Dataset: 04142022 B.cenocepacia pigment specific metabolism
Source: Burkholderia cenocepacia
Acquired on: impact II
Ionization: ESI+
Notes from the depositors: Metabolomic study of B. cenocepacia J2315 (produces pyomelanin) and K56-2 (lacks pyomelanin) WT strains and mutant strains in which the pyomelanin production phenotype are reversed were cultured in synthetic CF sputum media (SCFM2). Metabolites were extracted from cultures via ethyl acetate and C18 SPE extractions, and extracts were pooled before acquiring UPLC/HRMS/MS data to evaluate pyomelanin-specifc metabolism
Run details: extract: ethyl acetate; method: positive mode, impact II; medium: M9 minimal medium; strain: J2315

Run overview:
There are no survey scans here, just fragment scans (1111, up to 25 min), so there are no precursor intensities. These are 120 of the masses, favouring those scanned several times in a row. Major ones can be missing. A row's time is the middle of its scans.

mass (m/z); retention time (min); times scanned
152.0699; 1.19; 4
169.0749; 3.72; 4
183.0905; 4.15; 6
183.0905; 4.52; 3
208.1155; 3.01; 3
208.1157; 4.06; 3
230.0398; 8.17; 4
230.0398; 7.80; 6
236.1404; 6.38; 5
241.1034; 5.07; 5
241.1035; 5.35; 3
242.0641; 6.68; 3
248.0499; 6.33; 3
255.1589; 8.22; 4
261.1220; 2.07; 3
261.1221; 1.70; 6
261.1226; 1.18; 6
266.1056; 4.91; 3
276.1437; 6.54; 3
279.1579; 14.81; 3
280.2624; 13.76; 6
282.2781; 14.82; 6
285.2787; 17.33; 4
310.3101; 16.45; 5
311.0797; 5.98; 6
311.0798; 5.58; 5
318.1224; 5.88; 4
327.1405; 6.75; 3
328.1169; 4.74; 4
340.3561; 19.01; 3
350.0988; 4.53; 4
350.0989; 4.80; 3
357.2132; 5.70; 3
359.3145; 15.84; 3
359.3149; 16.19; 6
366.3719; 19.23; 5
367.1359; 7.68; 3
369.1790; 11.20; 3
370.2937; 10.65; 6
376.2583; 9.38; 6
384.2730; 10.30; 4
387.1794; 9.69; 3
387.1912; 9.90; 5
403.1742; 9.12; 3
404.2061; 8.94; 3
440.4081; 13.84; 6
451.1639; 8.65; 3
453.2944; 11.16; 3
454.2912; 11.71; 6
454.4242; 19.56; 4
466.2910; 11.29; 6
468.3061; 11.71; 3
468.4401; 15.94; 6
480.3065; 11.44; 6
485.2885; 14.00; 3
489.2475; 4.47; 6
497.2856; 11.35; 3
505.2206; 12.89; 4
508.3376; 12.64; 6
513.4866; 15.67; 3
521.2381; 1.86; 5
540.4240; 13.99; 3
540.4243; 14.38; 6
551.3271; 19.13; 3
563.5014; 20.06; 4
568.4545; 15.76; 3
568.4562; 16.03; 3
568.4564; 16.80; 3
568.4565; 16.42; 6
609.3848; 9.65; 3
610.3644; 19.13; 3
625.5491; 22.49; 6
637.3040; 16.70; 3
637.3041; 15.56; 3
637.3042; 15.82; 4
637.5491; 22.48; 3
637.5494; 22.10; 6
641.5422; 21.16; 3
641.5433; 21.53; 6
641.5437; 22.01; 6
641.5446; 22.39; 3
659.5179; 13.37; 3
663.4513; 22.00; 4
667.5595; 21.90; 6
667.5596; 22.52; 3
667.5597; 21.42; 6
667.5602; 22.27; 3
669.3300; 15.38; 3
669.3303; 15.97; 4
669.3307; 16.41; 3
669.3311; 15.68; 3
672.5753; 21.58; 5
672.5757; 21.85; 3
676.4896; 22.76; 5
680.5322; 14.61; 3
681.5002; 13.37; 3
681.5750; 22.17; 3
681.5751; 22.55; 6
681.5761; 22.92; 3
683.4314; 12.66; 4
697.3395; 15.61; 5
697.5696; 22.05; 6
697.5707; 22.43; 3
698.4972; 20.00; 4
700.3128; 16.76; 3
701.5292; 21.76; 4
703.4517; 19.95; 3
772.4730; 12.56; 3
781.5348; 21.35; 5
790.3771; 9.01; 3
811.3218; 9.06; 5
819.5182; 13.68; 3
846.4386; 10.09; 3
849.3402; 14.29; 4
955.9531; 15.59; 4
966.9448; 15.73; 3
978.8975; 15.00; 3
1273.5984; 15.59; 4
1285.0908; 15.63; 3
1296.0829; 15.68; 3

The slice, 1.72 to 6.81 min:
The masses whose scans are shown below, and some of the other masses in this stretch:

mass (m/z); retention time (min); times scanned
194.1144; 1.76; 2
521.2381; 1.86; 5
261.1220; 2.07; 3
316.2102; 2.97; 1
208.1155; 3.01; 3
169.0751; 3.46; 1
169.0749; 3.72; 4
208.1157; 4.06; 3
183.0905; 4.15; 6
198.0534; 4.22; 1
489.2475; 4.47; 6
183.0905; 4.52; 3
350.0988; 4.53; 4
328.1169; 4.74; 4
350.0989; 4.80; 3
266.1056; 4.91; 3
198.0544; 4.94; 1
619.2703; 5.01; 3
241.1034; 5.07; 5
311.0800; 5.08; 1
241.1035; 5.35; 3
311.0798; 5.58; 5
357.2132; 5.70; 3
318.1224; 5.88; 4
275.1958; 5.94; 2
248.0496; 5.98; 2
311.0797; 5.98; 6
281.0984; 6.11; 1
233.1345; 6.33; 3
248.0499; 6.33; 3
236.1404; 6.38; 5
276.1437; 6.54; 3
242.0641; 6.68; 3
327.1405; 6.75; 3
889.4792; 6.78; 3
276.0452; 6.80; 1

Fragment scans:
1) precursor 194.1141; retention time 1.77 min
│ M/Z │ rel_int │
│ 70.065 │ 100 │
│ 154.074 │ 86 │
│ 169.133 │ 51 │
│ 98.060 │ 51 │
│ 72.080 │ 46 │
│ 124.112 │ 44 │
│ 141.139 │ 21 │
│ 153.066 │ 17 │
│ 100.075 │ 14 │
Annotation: By mass alone: 124.112 C8H14N+, 100.075 C5H10NO+, 98.060 C5H8NO+, 72.080 C4H10N+, 70.065 C4H8N+. Formula: undetermined. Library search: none.

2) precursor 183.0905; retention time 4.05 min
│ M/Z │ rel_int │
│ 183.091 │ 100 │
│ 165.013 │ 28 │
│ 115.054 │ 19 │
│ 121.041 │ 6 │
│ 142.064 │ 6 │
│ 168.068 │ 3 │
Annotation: Composition C12H11N2+; not identified further.

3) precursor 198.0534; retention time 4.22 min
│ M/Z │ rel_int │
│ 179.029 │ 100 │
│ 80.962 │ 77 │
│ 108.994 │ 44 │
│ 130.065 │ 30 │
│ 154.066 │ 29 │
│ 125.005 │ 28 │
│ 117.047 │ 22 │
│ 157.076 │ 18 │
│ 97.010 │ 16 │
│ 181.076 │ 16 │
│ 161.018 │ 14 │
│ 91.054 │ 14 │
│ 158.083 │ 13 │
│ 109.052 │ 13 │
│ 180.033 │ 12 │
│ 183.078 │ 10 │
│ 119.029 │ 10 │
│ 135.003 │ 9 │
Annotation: By mass alone: 130.065 C9H8N+, 91.054 C7H7+. Formula: undetermined. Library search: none.

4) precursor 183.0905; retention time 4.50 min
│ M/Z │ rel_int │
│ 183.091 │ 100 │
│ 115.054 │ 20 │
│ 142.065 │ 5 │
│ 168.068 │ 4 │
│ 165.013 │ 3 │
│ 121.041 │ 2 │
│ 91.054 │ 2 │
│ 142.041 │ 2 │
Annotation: Likely Harman, Cc1nccc2c1[nH]c1ccccc12 (C12H10N2, [M+H]+). Likely class: Harmala alkaloids.
Candidates for C12H10N2 [M+H]+, with the chance of each:
- Harman, Cc1nccc2c1[nH]c1ccccc12 0.88
- not listed 0.12
Peaks:
- 91.054 = C7H7+ loss of C5H4N2
- 115.054 = C9H7+ loss of C3H4N2
- 142.065 = C10H8N+ loss of C2H3N
- 168.068 = C11H8N2+•
- 183.091 = C12H11N2+ precursor

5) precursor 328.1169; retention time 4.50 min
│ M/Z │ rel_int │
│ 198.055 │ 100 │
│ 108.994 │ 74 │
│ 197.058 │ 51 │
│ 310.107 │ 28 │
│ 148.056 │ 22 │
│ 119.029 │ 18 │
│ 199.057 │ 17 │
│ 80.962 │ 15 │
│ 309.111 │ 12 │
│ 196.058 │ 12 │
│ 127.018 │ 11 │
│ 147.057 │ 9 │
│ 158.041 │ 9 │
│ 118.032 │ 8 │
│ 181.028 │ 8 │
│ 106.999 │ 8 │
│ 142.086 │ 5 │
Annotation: Losses from the precursor: H2O to 310.107, C6H12O6 to 148.056. By mass alone: 142.086 C7H12NO2+. Formula: undetermined. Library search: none.

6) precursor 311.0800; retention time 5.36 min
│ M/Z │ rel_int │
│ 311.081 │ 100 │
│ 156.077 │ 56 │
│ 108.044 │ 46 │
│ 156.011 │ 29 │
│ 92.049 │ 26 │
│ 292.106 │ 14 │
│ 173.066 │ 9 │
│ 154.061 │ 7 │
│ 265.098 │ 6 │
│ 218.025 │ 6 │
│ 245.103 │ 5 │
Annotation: Likely Sulfadimethoxine, COc1cc(NS(=O)(=O)c2ccc(N)cc2)nc(OC)n1 (C12H14N4O4S, [M+H]+). Likely class: Benzene and substituted derivatives.
Candidates for C12H14N4O4S [M+H]+, with the chance of each:
- Sulfadimethoxine, COc1cc(NS(=O)(=O)c2ccc(N)cc2)nc(OC)n1 0.77
- sulphamoprine, COc1cc(OC)nc(NS(=O)(=O)c2ccc(N)cc2)n1 0.09
- Sulfadoxine, COc1ncnc(NS(=O)(=O)c2ccc(N)cc2)c1OC 0.05
- not listed 0.09
Peaks:
- 92.049 = C6H6N+
- 108.044 = C6H6NO+
- 154.061 = C6H8N3O2+ loss of C6H7NO2S
- 156.011 = C6H6NO2S+ loss of C6H9N3O2
- 156.077 = C6H10N3O2+ loss of C6H5NO2S
- 173.066 = C5H9N4O3+ loss of C7H6OS
- 218.025 = C9H6N4OS+•
- 245.103 = C12H13N4O2+ loss of H2O2S
- 311.081 = C12H15N4O4S+ precursor

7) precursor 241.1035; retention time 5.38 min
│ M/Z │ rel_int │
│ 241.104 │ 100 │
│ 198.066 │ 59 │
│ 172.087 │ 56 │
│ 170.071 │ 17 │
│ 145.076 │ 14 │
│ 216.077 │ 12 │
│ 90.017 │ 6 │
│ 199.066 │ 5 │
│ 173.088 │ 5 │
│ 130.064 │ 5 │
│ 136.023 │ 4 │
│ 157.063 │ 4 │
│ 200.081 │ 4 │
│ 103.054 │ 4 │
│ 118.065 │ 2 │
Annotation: By mass alone: 103.054 C8H7+. Formula: undetermined. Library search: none.

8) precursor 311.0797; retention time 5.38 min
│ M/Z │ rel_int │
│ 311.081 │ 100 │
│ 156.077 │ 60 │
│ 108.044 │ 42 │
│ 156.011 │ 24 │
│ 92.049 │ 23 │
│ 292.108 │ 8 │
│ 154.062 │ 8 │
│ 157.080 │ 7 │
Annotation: Likely Sulfadimethoxine, COc1cc(NS(=O)(=O)c2ccc(N)cc2)nc(OC)n1 (C12H14N4O4S, [M+H]+). Likely class: Benzene and substituted derivatives.
Candidates for C12H14N4O4S [M+H]+, with the chance of each:
- Sulfadimethoxine, COc1cc(NS(=O)(=O)c2ccc(N)cc2)nc(OC)n1 0.77
- sulphamoprine, COc1cc(OC)nc(NS(=O)(=O)c2ccc(N)cc2)n1 0.09
- Sulfadoxine, COc1ncnc(NS(=O)(=O)c2ccc(N)cc2)c1OC 0.05
- not listed 0.09
Peaks:
- 92.049 = C6H6N+
- 108.044 = C6H6NO+
- 154.062 = C6H8N3O2+ loss of C6H7NO2S
- 156.011 = C6H6NO2S+ loss of C6H9N3O2
- 156.077 = C6H10N3O2+ loss of C6H5NO2S
- 311.081 = C12H15N4O4S+ precursor

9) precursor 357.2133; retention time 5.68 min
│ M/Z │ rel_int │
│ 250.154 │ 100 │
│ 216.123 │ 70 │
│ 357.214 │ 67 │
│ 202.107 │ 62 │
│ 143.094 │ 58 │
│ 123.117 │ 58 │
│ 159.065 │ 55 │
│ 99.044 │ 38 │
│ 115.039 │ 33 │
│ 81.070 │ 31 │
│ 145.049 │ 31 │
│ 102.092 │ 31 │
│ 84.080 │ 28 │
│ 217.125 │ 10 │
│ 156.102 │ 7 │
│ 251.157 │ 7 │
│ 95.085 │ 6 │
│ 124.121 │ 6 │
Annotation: By mass alone: 156.102 C8H14NO2+, 123.117 C9H15+, 115.039 C5H7O3+, 102.092 C5H12NO+, 99.044 C5H7O2+, 95.085 C7H11+, 84.080 C5H10N+, 81.070 C6H9+. Formula: undetermined. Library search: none.

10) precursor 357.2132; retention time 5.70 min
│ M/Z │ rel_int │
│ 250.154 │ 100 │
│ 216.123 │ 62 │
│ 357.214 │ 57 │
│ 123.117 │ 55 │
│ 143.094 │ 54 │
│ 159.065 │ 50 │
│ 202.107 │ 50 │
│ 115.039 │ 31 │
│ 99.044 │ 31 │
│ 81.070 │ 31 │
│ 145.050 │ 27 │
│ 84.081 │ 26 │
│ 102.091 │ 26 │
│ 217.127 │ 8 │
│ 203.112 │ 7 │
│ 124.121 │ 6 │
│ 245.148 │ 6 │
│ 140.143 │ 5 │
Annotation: By mass alone: 140.143 C9H18N+, 123.117 C9H15+, 115.039 C5H7O3+, 102.091 C5H12NO+, 99.044 C5H7O2+, 84.081 C5H10N+, 81.070 C6H9+. Formula: undetermined. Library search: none.

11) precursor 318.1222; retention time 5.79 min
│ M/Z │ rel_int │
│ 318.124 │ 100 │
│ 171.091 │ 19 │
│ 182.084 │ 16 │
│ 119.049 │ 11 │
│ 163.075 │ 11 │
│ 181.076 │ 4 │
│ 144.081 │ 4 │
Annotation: Tentative composition C19H16N3O2+. This scan alone may not settle the call.
Peaks:
- 119.049 = C8H7O+ loss of C11H9N3O
- 144.081 = C10H10N+ loss of C9H6N2O2
- 163.075 = C10H11O2+ loss of C9H5N3
- 171.091 = C11H11N2+ loss of C8H5NO2
- 181.076 = C12H9N2+ loss of C7H7NO2
- 182.084 = C12H10N2+•
- 318.124 = C19H16N3O2+ precursor

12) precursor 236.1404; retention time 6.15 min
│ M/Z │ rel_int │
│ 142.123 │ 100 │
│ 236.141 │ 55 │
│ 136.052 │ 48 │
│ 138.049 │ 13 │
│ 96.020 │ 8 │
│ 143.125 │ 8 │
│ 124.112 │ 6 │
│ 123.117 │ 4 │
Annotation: By mass alone: 142.123 C8H16NO+, 124.112 C8H14N+. Formula: undetermined. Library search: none.

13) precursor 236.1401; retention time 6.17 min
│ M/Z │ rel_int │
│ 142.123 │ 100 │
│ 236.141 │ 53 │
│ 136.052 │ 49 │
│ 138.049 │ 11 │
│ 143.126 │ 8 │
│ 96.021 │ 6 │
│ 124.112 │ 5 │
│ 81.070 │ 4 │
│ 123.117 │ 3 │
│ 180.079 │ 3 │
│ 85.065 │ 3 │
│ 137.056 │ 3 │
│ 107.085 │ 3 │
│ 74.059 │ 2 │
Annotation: By mass alone: 142.123 C8H16NO+, 124.112 C8H14N+. Formula: undetermined. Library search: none.

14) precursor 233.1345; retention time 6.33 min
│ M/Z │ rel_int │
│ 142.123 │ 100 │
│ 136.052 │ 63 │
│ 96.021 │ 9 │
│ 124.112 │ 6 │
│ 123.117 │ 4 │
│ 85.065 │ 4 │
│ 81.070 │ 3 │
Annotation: Formula: undetermined. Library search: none.

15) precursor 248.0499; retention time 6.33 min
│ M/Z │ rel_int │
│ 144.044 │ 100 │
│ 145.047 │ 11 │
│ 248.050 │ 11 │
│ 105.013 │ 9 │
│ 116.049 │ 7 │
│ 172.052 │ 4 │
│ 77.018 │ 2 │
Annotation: By mass alone: 116.049 C8H6N+. Tentative formulas, best first: C13H8F2NO2+ 0.20. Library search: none.

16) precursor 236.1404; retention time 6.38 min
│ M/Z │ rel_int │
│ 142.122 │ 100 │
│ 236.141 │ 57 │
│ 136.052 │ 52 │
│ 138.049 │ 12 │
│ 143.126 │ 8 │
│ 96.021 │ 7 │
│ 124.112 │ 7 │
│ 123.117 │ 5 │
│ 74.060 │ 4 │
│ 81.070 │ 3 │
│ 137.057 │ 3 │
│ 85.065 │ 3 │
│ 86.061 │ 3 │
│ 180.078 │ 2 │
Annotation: By mass alone: 142.122 C8H16NO+, 124.112 C8H14N+. Formula: undetermined. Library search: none.

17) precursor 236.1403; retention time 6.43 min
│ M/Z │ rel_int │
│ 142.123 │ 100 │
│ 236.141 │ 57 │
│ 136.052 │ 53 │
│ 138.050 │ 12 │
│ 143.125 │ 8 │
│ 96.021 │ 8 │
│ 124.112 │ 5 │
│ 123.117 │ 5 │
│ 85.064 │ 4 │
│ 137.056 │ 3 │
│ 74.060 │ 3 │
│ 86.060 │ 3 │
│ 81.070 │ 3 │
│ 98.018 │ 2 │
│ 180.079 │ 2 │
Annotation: By mass alone: 142.123 C8H16NO+, 124.112 C8H14N+. Formula: undetermined. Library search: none.

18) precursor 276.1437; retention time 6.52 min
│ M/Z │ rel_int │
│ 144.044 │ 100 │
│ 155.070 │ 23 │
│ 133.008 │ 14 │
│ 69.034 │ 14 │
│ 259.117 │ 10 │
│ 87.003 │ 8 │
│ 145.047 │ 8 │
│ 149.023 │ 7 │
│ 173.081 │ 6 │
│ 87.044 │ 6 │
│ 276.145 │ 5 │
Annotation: Losses from the precursor: NH3 to 259.117. By mass alone: 155.070 C8H11O3+, 87.044 C4H7O2+, 69.034 C4H5O+. Tentative formulas, best first: C13H26NOS2+ 0.31. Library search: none.

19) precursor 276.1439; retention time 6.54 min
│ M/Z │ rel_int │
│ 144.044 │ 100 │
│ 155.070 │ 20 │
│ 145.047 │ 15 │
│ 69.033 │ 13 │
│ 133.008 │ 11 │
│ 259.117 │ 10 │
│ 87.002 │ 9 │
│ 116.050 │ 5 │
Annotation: Losses from the precursor: NH3 to 259.117. By mass alone: 155.070 C8H11O3+, 69.033 C4H5O+. Tentative formulas, best first: C13H26NOS2+ 0.33. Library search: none.

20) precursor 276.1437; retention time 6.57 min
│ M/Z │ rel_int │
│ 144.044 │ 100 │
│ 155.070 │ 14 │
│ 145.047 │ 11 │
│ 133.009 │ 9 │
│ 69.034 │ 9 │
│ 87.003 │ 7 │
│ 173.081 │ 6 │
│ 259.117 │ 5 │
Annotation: By mass alone: 69.034 C4H5O+. Tentative formulas, best first: C13H26NOS2+ 0.30. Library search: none.

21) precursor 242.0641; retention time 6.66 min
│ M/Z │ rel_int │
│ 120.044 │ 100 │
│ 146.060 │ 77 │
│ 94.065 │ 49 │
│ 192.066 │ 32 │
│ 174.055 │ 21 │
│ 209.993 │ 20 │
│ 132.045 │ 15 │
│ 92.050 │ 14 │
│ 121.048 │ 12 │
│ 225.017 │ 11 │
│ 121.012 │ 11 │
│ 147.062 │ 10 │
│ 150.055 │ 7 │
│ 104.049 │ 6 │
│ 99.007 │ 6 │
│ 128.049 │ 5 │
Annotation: By mass alone: 128.049 C9H6N+, 104.049 C7H6N+, 99.007 C4H3O3+, 94.065 C6H8N+, 92.050 C6H6N+. Tentative formulas, best first: C10H12NO6+ 0.43. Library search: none.

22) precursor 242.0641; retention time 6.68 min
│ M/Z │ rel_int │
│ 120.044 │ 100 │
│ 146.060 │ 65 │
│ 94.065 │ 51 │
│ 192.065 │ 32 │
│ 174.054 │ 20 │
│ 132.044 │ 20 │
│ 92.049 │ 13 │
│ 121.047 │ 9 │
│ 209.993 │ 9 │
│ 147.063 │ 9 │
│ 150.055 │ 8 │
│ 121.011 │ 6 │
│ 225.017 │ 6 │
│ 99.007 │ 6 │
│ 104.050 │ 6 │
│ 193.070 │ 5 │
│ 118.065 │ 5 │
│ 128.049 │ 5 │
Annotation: Tentative formulas, best first: C10H12NO6+ 0.76. If right, neutral C10H11NO6, [M+H]+. Assuming C10H12NO6+: fragment formulas: 150.055 C8H8NO2+, 146.060 C9H8NO+, 132.044 C8H6NO+, 128.049 C9H6N+, 120.044 C7H6NO+, 118.065 C8H8N+, 104.050 C7H6N+, 99.007 C4H3O3+, 94.065 C6H8N+, 92.049 C6H6N+. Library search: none.

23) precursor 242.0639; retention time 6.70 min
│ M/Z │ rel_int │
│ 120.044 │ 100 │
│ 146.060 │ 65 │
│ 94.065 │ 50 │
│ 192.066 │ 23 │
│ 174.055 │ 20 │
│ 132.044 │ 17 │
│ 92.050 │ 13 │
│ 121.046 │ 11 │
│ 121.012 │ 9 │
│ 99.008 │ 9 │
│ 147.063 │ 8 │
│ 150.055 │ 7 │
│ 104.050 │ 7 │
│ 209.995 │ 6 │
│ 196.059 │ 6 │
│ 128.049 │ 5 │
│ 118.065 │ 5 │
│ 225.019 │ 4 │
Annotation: Tentative formulas, best first: C10H12NO6+ 0.73. If right, neutral C10H11NO6, [M+H]+. Assuming C10H12NO6+: fragment formulas: 196.059 C9H10NO4+, 150.055 C8H8NO2+, 146.060 C9H8NO+, 132.044 C8H6NO+, 128.049 C9H6N+, 120.044 C7H6NO+, 118.065 C8H8N+, 104.050 C7H6N+, 99.008 C4H3O3+, 94.065 C6H8N+, 92.050 C6H6N+. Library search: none.

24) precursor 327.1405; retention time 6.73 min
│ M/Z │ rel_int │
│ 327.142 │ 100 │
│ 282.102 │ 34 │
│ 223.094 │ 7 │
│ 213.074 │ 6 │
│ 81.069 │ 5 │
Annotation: Tentative composition C14H24NaO7+. This scan alone may not settle the call.

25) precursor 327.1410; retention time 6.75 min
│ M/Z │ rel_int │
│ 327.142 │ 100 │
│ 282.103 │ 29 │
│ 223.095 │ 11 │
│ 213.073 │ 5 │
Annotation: Tentative composition C14H24NaO7+. This scan alone may not settle the call.

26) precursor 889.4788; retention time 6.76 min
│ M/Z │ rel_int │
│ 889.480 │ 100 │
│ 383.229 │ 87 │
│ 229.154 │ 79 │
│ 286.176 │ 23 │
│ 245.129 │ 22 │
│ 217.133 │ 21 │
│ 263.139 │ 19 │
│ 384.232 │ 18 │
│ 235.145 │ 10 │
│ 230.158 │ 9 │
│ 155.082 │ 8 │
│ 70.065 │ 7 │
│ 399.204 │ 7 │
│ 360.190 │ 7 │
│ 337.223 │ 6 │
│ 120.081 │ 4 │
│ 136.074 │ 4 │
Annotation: Tentatively CCC(C)C(NC(=O)C1CCCN1C(=O)CNC(=O)C1CCCN1C(=O)C(Cc1ccccc1)NC(=O)C1CCCN1C(=O)C(Cc1ccc(O)cc1)NC(=O)C(N)C(C)C)C(=O)O or a related isomer (C46H64N8O10, [M+H]+).
Candidates for C46H64N8O10 [M+H]+, with the chance of each:
- CCC(C)C(NC(=O)C1CCCN1C(=O)CNC(=O)C1CCCN1C(=O)C(Cc1ccccc1)NC(=O)C1CCCN1C(=O)C(Cc1ccc(O)cc1)NC(=O)C(N)C(C)C)C(=O)O 0.37
- CCC(C)C(NC(=O)C1CCCN1C(=O)CNC(=O)C1CCCN1C(=O)C(Cc1ccccc1)NC(=O)C1CCCN1C(=O)C(NC(=O)C(N)Cc1ccc(O)cc1)C(C)C)C(=O)O (in silico) 0.03
- not listed 0.60
Peaks:
- 70.065 = C4H8N+
- 120.081 = C8H10N+
- 136.074 = C8H10NO+
- 155.082 = C7H11N2O2+
- 217.133 = C13H17N2O+
- 229.154 = C11H21N2O3+
- 245.129 = C14H17N2O2+
- 263.139 = C14H19N2O3+
- 889.480 = C46H65N8O10+ precursor

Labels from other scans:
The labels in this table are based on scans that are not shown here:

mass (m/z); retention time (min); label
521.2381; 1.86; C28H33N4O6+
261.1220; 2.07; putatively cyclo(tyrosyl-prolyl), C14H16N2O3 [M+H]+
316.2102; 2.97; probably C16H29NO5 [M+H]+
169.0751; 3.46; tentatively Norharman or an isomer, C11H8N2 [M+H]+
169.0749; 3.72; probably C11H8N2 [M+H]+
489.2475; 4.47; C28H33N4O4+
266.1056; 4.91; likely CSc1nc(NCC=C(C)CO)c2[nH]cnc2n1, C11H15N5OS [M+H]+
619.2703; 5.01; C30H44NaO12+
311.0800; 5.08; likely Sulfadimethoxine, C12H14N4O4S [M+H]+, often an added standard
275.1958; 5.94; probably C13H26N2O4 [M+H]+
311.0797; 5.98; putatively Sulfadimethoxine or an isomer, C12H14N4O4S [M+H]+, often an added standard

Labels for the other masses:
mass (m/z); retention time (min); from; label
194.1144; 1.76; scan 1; unknown
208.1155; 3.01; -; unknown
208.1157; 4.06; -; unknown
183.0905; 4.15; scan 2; probably C12H11N2+
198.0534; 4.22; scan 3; unknown
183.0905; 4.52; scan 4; likely Harman, C12H10N2 [M+H]+
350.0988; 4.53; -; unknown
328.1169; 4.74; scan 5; unknown
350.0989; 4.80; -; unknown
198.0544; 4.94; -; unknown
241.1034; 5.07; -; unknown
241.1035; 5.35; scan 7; unknown
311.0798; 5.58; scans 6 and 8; likely Sulfadimethoxine, C12H14N4O4S [M+H]+, often an added standard
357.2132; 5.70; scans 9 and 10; unknown
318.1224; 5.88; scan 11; tentatively C19H16N3O2+
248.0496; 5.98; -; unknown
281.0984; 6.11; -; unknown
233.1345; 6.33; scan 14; unknown
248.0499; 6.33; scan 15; unknown
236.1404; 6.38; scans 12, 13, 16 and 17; unknown
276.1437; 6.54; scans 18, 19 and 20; unknown
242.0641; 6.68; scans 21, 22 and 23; unknown
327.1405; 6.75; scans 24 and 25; tentatively C14H24NaO7+
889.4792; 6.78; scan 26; tentatively CCC(C)C(NC(=O)C1CCCN1C(=O)CNC(=O)C1CCCN1C(=O)C(Cc1ccccc1)NC(=O)C1CCCN1C(=O)C(Cc1ccc(O)cc1)NC(=O)C(N)C(C)C)C(=O)O or an isomer, C46H64N8O10 [M+H]+
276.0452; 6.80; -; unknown